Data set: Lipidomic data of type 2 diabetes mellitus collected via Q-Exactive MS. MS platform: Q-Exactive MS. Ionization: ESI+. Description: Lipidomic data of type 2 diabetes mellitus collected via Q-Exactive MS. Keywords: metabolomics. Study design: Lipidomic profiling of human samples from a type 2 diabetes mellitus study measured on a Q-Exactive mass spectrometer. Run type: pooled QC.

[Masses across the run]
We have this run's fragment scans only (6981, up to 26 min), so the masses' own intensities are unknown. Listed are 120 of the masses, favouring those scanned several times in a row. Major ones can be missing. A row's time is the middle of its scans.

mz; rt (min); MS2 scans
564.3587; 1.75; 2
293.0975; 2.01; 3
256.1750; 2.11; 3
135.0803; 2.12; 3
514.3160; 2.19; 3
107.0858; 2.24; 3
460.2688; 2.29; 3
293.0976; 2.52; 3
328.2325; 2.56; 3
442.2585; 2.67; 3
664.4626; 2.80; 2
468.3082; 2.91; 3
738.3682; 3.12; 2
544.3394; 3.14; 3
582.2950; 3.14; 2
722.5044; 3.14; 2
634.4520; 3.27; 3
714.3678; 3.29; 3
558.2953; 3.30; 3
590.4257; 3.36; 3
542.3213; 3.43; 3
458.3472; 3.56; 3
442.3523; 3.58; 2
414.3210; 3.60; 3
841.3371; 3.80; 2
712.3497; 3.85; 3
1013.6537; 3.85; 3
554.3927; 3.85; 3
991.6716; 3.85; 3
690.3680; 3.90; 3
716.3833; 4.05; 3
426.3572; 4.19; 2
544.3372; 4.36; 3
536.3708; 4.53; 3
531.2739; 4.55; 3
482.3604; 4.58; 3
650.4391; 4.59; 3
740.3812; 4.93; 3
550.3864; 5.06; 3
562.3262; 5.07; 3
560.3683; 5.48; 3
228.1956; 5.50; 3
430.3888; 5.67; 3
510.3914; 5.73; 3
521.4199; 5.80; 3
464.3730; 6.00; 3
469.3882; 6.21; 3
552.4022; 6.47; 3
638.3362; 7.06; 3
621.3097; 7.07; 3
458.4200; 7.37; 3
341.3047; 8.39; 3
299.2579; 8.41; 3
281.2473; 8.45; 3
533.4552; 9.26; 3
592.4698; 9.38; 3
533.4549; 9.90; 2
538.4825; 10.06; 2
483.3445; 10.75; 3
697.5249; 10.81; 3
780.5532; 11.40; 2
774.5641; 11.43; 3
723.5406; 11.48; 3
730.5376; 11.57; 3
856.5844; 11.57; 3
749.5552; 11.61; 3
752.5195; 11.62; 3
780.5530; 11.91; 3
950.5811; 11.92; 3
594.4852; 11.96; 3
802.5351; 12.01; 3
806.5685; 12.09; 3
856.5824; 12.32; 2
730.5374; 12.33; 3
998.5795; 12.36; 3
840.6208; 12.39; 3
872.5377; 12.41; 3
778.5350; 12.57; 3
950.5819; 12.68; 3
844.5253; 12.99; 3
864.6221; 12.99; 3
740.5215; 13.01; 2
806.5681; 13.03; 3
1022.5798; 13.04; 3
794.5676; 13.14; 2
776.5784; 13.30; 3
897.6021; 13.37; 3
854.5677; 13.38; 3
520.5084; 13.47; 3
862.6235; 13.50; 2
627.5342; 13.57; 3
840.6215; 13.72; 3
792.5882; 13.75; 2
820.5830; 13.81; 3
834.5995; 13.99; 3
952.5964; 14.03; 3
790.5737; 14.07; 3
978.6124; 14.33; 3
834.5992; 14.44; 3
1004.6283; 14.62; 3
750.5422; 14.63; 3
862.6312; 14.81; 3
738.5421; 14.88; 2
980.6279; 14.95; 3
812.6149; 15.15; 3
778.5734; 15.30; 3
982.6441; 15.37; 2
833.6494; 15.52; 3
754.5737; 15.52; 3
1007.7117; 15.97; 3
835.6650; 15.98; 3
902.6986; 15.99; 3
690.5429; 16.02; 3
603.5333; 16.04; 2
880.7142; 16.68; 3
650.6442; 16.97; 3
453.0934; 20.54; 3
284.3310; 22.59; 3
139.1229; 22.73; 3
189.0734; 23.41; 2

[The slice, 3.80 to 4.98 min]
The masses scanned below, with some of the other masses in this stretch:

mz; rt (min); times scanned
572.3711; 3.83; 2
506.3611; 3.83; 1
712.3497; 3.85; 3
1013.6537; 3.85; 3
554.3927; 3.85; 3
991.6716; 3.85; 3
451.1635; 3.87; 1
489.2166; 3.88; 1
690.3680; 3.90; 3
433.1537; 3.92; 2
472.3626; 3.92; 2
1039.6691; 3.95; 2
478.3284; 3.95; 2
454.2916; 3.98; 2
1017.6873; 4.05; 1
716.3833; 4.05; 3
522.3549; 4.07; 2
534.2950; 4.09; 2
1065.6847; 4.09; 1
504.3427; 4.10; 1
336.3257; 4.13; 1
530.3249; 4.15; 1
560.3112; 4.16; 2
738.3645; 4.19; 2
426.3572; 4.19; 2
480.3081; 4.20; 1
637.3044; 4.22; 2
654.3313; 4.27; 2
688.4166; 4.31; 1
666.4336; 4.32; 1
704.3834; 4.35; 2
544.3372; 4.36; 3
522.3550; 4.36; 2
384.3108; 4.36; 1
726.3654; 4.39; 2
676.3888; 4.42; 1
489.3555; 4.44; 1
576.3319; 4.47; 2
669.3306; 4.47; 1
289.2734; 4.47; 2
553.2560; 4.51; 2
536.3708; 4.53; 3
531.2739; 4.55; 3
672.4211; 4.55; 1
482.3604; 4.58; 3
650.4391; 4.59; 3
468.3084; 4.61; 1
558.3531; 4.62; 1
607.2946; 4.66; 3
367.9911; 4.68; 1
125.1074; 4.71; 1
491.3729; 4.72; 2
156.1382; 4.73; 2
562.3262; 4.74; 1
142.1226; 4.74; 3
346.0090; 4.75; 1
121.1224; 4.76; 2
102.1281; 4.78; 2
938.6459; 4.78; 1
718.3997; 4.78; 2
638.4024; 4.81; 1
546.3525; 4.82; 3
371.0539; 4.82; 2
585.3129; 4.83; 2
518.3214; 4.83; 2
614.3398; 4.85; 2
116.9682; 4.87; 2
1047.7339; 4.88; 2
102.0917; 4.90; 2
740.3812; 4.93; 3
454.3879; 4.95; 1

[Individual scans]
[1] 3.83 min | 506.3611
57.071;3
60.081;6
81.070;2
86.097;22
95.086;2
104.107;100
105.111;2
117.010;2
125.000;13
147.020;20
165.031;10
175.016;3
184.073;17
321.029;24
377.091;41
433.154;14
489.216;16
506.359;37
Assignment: Likely the lipid LPC O-18:2 (C26H52NO6P, [M+H]+). Estimated probability 0.73.
Annotated peaks:
- 60.081 C3H10N+
- 86.097 C5H12N+
- 104.107 C5H14NO+
- 125.000 C2H6O4P+
- 147.020 C5H8O3P+
- 165.031 C5H10O4P+
- 184.073 C5H15NO4P+
- 506.359 C26H53NO6P+ precursor

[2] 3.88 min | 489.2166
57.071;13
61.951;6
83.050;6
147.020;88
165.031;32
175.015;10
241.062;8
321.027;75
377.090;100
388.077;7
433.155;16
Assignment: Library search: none. No confident formula. Neutral losses: C4H8 to 433.155. Fragments with one fitting formula: 83.050 C5H7O+.

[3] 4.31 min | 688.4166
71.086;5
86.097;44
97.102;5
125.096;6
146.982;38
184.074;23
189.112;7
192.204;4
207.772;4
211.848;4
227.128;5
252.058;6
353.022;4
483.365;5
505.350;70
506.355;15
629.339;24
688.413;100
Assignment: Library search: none. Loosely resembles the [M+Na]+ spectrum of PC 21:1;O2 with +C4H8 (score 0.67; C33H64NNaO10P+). Ranked ion formulas (unconfirmed): C33H64NNaO10P+ 0.29. Fragments with one fitting formula: 125.096 C8H13O+, 97.102 C7H13+, 86.097 C5H12N+, 71.086 C5H11+.

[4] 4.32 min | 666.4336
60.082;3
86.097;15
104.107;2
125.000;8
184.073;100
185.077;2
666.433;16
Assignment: Tentatively the lipid PC 25:1;O2 (C33H64NO10P, [M+H]+). Estimated probability 0.70.
Annotated peaks:
- 86.097 C5H12N+
- 125.000 C2H6O4P+
- 184.073 C5H15NO4P+
- 666.433 C33H65NO10P+ precursor

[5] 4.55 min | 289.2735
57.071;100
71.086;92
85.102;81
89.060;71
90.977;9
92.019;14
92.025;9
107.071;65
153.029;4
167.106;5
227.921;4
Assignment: Likely formula C17H36O3 ([M+H]+, ion C17H37O3+). Estimated probability 0.99. Likely class: Organooxygen compounds.
Candidates for C17H36O3 [M+H]+, with the chance of each:
- 2-(2-tridecoxyethoxy)ethanol, CCCCCCCCCCCCCOCCOCCO 27%
- not listed 73%
Annotated peaks:
- 57.071 C4H9+
- 71.086 C5H11+
- 85.102 C6H13+
- 107.071 C4H11O3+

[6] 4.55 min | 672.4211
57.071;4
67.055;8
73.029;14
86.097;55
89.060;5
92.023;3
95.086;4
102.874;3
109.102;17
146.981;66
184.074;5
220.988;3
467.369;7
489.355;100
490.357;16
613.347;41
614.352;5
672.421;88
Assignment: [M+Na]+ of PC 25:1;O, C33H64NO9P. Estimated probability 0.95.
Annotated peaks:
- 67.055 C5H7+
- 73.029 C3H5O2+
- 86.097 C5H12N+
- 95.086 C7H11+
- 109.102 C8H13+
- 146.981 C2H5NaO4P+
- 489.355 C28H50NaO5+
- 672.421 C33H64NNaO9P+ precursor

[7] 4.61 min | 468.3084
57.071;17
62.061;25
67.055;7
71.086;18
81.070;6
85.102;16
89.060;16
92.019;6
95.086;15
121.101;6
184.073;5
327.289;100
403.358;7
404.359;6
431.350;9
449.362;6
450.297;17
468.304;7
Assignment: Fragments are those of a lysophosphatidylethanolamine. Mass fits LPE 17:0, C22H46NO7P, as [M+H]+.
Annotated peaks:
- 57.071 C4H9+
- 62.061 C2H8NO+
- 67.055 C5H7+
- 71.086 C5H11+
- 81.070 C6H9+
- 85.102 C6H13+
- 89.060 C4H9O2+
- 95.086 C7H11+
- 121.101 C9H13+
- 468.304 C22H47NO7P+ precursor

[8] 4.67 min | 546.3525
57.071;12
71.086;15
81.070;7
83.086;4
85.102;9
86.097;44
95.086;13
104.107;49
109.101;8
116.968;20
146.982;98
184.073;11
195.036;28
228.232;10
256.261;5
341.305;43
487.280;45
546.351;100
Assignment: Composition C26H54NNaO7P+; not identified further. Estimated probability 1.00. Likely class: Glycerophospholipids.
Annotated peaks:
- 57.071 C4H9+
- 71.086 C5H11+
- 81.070 C6H9+
- 85.102 C6H13+
- 86.097 C5H12N+
- 95.086 C7H11+
- 104.107 C5H14NO+
- 109.101 C8H13+
- 146.982 C2H5NaO4P+
- 228.232 C14H30NO+
- 341.305 C21H41O3+
- 487.280 C23H45NaO7P+ loss of C3H9N
- 546.351 C26H54NNaO7P+ precursor

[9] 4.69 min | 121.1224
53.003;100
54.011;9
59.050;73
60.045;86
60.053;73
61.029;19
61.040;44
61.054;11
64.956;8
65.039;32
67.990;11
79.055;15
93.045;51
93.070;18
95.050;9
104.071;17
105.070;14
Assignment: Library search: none. No confident formula.

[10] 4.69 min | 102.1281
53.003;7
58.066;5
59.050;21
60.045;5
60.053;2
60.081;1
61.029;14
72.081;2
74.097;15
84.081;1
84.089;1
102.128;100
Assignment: Ion formula probably C6H16N+.

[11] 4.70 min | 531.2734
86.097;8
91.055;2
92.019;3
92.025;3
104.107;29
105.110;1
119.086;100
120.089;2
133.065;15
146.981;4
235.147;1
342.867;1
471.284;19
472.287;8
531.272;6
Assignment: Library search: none. No confident formula. Fragments with one fitting formula: 133.065 C9H9O+, 119.086 C9H11+, 104.107 C5H14NO+, 86.097 C5H12N+.

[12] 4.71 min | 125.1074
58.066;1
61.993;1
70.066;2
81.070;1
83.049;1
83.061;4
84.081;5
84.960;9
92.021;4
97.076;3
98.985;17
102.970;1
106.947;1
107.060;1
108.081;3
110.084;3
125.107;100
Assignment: Ion formula probably C7H13N2+.

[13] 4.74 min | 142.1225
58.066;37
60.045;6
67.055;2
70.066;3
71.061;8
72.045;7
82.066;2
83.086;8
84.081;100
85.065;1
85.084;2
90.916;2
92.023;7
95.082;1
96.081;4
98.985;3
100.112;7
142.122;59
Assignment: Likely formula C8H15NO ([M+H]+, ion C8H16NO+). Estimated probability 0.72.
Annotated peaks:
- 58.066 C3H8N+ loss of C5H8O
- 60.045 C2H6NO+ loss of C6H10
- 72.045 C3H6NO+ loss of C5H10
- 83.086 C6H11+ loss of C2H5NO
- 84.081 C5H10N+ loss of C3H6O
- 100.112 C6H14N+ loss of C2H2O
- 142.122 C8H16NO+ precursor

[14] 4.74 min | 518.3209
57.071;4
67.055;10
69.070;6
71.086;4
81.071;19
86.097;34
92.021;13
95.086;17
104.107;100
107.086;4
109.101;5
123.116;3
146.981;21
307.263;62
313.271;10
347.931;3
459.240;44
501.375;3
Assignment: Tentatively the lipid LPC 16:0 (C24H50NO7P, [M+Na]+). Estimated probability 0.58.
Annotated peaks:
- 67.055 C5H7+
- 69.070 C5H9+
- 81.071 C6H9+
- 86.097 C5H12N+
- 95.086 C7H11+
- 104.107 C5H14NO+
- 109.101 C8H13+
- 146.981 C2H5NaO4P+
- 307.263 C20H35O2+

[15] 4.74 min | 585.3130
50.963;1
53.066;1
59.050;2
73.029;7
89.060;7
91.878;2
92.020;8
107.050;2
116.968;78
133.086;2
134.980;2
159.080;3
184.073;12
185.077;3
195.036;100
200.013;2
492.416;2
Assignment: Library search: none. No confident formula. Fragments with one fitting formula: 89.060 C4H9O2+, 73.029 C3H5O2+.

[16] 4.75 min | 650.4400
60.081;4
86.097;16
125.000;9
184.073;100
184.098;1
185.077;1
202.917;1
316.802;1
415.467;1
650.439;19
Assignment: Comes out with scan 6, and together they fit one molecule, C33H64NO9P, as [M+Na]+ there and [M+H]+ here. Going by this scan only: Likely the lipid PC 25:1;O (C33H65NO9P, [M]+). Estimated probability 0.70.
Annotated peaks:
- 86.097 C5H12N+
- 125.000 C2H6O4P+
- 184.073 C5H15NO4P+
- 650.439 C33H65NO9P+ precursor

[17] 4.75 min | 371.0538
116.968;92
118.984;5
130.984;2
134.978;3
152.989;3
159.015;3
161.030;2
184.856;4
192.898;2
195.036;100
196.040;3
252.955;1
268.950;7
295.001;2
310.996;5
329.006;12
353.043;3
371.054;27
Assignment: Reads as metal adduct ion. Estimated probability 0.78.

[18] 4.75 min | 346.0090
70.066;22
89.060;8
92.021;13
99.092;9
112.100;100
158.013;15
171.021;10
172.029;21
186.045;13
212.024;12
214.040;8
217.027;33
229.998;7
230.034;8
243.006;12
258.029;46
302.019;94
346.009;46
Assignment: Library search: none. No confident formula. Neutral losses: CO2 to 302.019. Fragments with one fitting formula: 99.092 C5H11N2+, 89.060 C4H9O2+, 70.066 C4H8N+.

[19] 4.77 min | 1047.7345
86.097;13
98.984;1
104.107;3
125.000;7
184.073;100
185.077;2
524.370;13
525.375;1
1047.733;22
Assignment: Ion formula probably C52H109N2O14P2+. Estimated probability 0.80. Likely class: Glycerophospholipids.
Annotated peaks:
- 86.097 C5H12N+
- 125.000 C2H6O4P+
- 184.073 C5H15NO4P+
- 1047.733 C52H109N2O14P2+ precursor

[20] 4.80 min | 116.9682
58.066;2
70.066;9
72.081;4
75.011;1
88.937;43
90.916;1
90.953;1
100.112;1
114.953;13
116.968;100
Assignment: Reads as inorganic or metal-containing ion. Estimated probability 0.80.

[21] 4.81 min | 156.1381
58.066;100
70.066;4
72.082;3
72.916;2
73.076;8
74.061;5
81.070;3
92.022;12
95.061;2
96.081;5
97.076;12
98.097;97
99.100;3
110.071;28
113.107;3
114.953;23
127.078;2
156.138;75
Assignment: [M+H]+ of C9H17NO; best candidate, uncertain: Triacetonamine, CC1(C)CC(=O)CC(C)(C)N1. Estimated probability 0.65.
Candidates for C9H17NO [M+H]+, with the chance of each:
- Triacetonamine, CC1(C)CC(=O)CC(C)(C)N1 65%
- not listed 35%
Annotated peaks:
- 58.066 C3H8N+ loss of C6H10O
- 70.066 C4H8N+ loss of C5H10O
- 74.061 C3H8NO+ loss of C6H10
- 96.081 C6H10N+ loss of C3H8O
- 98.097 C6H12N+ loss of C3H6O
- 156.138 C9H18NO+ precursor

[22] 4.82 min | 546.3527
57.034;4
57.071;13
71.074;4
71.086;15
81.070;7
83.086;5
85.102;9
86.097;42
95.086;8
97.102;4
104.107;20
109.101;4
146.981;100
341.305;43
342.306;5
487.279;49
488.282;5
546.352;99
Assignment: Likely formula C26H54NO7P ([M+Na]+, ion C26H54NNaO7P+). Estimated probability 1.00.
Annotated peaks:
- 57.071 C4H9+
- 71.086 C5H11+
- 81.070 C6H9+
- 83.086 C6H11+
- 85.102 C6H13+
- 86.097 C5H12N+
- 95.086 C7H11+
- 97.102 C7H13+
- 104.107 C5H14NO+
- 109.101 C8H13+
- 146.981 C2H5NaO4P+
- 546.352 C26H54NNaO7P+ precursor

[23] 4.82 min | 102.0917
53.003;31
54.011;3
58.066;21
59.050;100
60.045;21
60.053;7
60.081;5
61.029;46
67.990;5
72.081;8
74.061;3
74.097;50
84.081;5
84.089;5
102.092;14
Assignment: Ion formula probably C5H12NO+. May be an in-source fragment. Estimated probability 0.90.
Annotated peaks:
- 58.066 C3H8N+ loss of C2H4O
- 59.050 C3H7O+ loss of C2H5N
- 60.045 C2H6NO+ loss of C3H6
- 60.081 C3H10N+ loss of C2H2O
- 72.081 C4H10N+ loss of CH2O
- 74.097 C4H12N+ loss of CO
- 84.081 C5H10N+ loss of H2O
- 102.092 C5H12NO+ precursor

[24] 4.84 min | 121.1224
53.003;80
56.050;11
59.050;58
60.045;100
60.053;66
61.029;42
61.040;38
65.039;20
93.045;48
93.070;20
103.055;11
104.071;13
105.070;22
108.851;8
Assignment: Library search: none. No confident formula.

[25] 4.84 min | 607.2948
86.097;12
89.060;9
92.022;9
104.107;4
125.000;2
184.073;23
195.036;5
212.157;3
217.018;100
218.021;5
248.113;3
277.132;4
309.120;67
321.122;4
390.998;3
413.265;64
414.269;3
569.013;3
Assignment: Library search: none. No confident formula. Fragments with one fitting formula: 89.060 C4H9O2+, 86.097 C5H12N+.

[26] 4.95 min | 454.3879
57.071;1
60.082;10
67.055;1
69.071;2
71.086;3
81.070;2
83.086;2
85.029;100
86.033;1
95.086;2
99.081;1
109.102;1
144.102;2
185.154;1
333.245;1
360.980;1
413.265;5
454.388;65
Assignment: Composition C27H52NO4+; not identified further. Estimated probability 1.00. Likely class: Fatty Acyls.
Annotated peaks:
- 60.082 C3H10N+
- 85.029 C4H5O2+
- 454.388 C27H52NO4+ precursor

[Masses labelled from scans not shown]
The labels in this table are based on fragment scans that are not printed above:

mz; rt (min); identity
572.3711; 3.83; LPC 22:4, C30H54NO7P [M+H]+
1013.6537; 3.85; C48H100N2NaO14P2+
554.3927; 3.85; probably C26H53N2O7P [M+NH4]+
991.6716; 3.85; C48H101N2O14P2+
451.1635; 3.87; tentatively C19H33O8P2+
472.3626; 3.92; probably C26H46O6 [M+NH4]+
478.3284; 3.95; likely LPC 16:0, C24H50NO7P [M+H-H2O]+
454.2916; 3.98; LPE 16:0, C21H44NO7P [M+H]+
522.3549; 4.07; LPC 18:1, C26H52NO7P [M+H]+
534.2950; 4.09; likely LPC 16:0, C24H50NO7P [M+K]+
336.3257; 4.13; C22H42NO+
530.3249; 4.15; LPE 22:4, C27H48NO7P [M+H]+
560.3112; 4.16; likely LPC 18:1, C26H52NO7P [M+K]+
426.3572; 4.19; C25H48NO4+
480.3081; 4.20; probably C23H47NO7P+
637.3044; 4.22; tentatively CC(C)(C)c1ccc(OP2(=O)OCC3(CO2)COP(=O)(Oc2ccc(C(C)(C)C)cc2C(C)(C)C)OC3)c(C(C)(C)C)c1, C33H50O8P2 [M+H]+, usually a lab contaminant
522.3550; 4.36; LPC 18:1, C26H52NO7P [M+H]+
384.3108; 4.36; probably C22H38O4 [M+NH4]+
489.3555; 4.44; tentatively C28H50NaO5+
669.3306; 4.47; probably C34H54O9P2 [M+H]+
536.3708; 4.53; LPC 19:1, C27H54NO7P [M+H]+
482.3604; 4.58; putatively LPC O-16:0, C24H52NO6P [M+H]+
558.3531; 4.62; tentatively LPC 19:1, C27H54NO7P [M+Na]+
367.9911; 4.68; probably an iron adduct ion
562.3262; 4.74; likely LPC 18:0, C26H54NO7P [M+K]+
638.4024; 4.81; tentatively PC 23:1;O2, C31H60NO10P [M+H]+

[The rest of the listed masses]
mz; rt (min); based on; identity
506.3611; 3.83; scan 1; likely LPC O-18:2, C26H52NO6P [M+H]+
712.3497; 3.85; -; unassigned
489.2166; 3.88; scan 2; unassigned
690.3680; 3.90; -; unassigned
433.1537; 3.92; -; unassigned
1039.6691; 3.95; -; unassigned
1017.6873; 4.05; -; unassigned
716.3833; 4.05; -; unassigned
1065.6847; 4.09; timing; probably [2M+Na]+ of the molecule that gives 522.3549 (LPC 18:1)
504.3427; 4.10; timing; probably [M+H-H2O]+ of the molecule that gives 522.3549 (LPC 18:1)
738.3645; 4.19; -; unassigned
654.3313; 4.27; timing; probably [M+NH4]+ of the molecule that gives 637.3044 (C33H50O8P2), usually a lab contaminant
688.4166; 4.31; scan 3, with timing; probably [M+Na]+ of the molecule that gives 666.4336 (tentatively PC 25:1;O2)
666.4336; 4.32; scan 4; tentatively PC 25:1;O2, C33H64NO10P [M+H]+
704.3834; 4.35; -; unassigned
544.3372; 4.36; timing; probably [M+Na]+ of the molecule that gives 522.3550 (LPC 18:1)
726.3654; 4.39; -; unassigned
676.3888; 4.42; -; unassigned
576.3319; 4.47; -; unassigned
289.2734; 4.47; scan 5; probably C17H36O3 [M+H]+
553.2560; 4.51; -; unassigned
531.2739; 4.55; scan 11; unassigned
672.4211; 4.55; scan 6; PC 25:1;O, C33H64NO9P [M+Na]+
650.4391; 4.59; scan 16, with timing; likely PC 25:1;O, C33H65NO9P [M]+, though it may just be [M+H]+ of the molecule that gives 672.4211 (PC 25:1;O)
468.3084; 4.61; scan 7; LPE 17:0, C22H46NO7P [M+H]+
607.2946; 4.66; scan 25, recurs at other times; unassigned (perhaps background, or a peak's tail)
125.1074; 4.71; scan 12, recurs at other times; tentatively C7H13N2+ (perhaps background, or a peak's tail)
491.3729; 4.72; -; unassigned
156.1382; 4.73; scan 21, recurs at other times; tentatively Triacetonamine, C9H17NO [M+H]+, usually a lab contaminant (perhaps background, or a peak's tail)
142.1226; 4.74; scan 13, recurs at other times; probably C8H15NO [M+H]+ (perhaps background, or a peak's tail)
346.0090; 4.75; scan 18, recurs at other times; unassigned (perhaps background, or a peak's tail)
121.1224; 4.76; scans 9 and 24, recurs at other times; unassigned (perhaps background, or a peak's tail)
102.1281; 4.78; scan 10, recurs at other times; tentatively C6H16N+ (perhaps background, or a peak's tail)
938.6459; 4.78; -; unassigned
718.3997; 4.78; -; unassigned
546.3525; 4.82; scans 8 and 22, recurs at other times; probably C26H54NO7P [M+Na]+ (perhaps background, or a peak's tail)
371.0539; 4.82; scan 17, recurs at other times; probably a metal adduct ion (perhaps background, or a peak's tail)
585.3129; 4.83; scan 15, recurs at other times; unassigned (perhaps background, or a peak's tail)
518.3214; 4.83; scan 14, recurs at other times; tentatively LPC 16:0, C24H50NO7P [M+Na]+ (perhaps background, or a peak's tail)
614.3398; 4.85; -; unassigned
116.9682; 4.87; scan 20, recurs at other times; probably an inorganic or metal-containing ion (perhaps background, or a peak's tail)
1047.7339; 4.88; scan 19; tentatively C52H109N2O14P2+
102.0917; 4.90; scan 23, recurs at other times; tentatively C5H12NO+ (perhaps background, or a peak's tail)
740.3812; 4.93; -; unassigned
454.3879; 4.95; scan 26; C27H52NO4+

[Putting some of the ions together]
- At 4.07 min, 3 masses probably come from one molecule, LPC 18:1 (C26H52NO7P): 522.3549 [M+H]+, 504.3427 [M+H-H2O]+ and 1065.6847 [2M+Na]+.
- At 4.22 min, 2 masses probably come from one molecule, tentatively CC(C)(C)c1ccc(OP2(=O)OCC3(CO2)COP(=O)(Oc2ccc(C(C)(C)C)cc2C(C)(C)C)OC3)c(C(C)(C)C)c1 (C33H50O8P2), usually a lab contaminant: 637.3044 [M+H]+ and 654.3313 [M+NH4]+.
- At 4.32 min, 2 masses probably come from one molecule, tentatively PC 25:1;O2 (C33H64NO10P): 666.4336 [M+H]+ and 688.4166 [M+Na]+.
- At 4.36 min, 2 masses probably come from one molecule, LPC 18:1 (C26H52NO7P): 522.3550 [M+H]+ and 544.3372 [M+Na]+.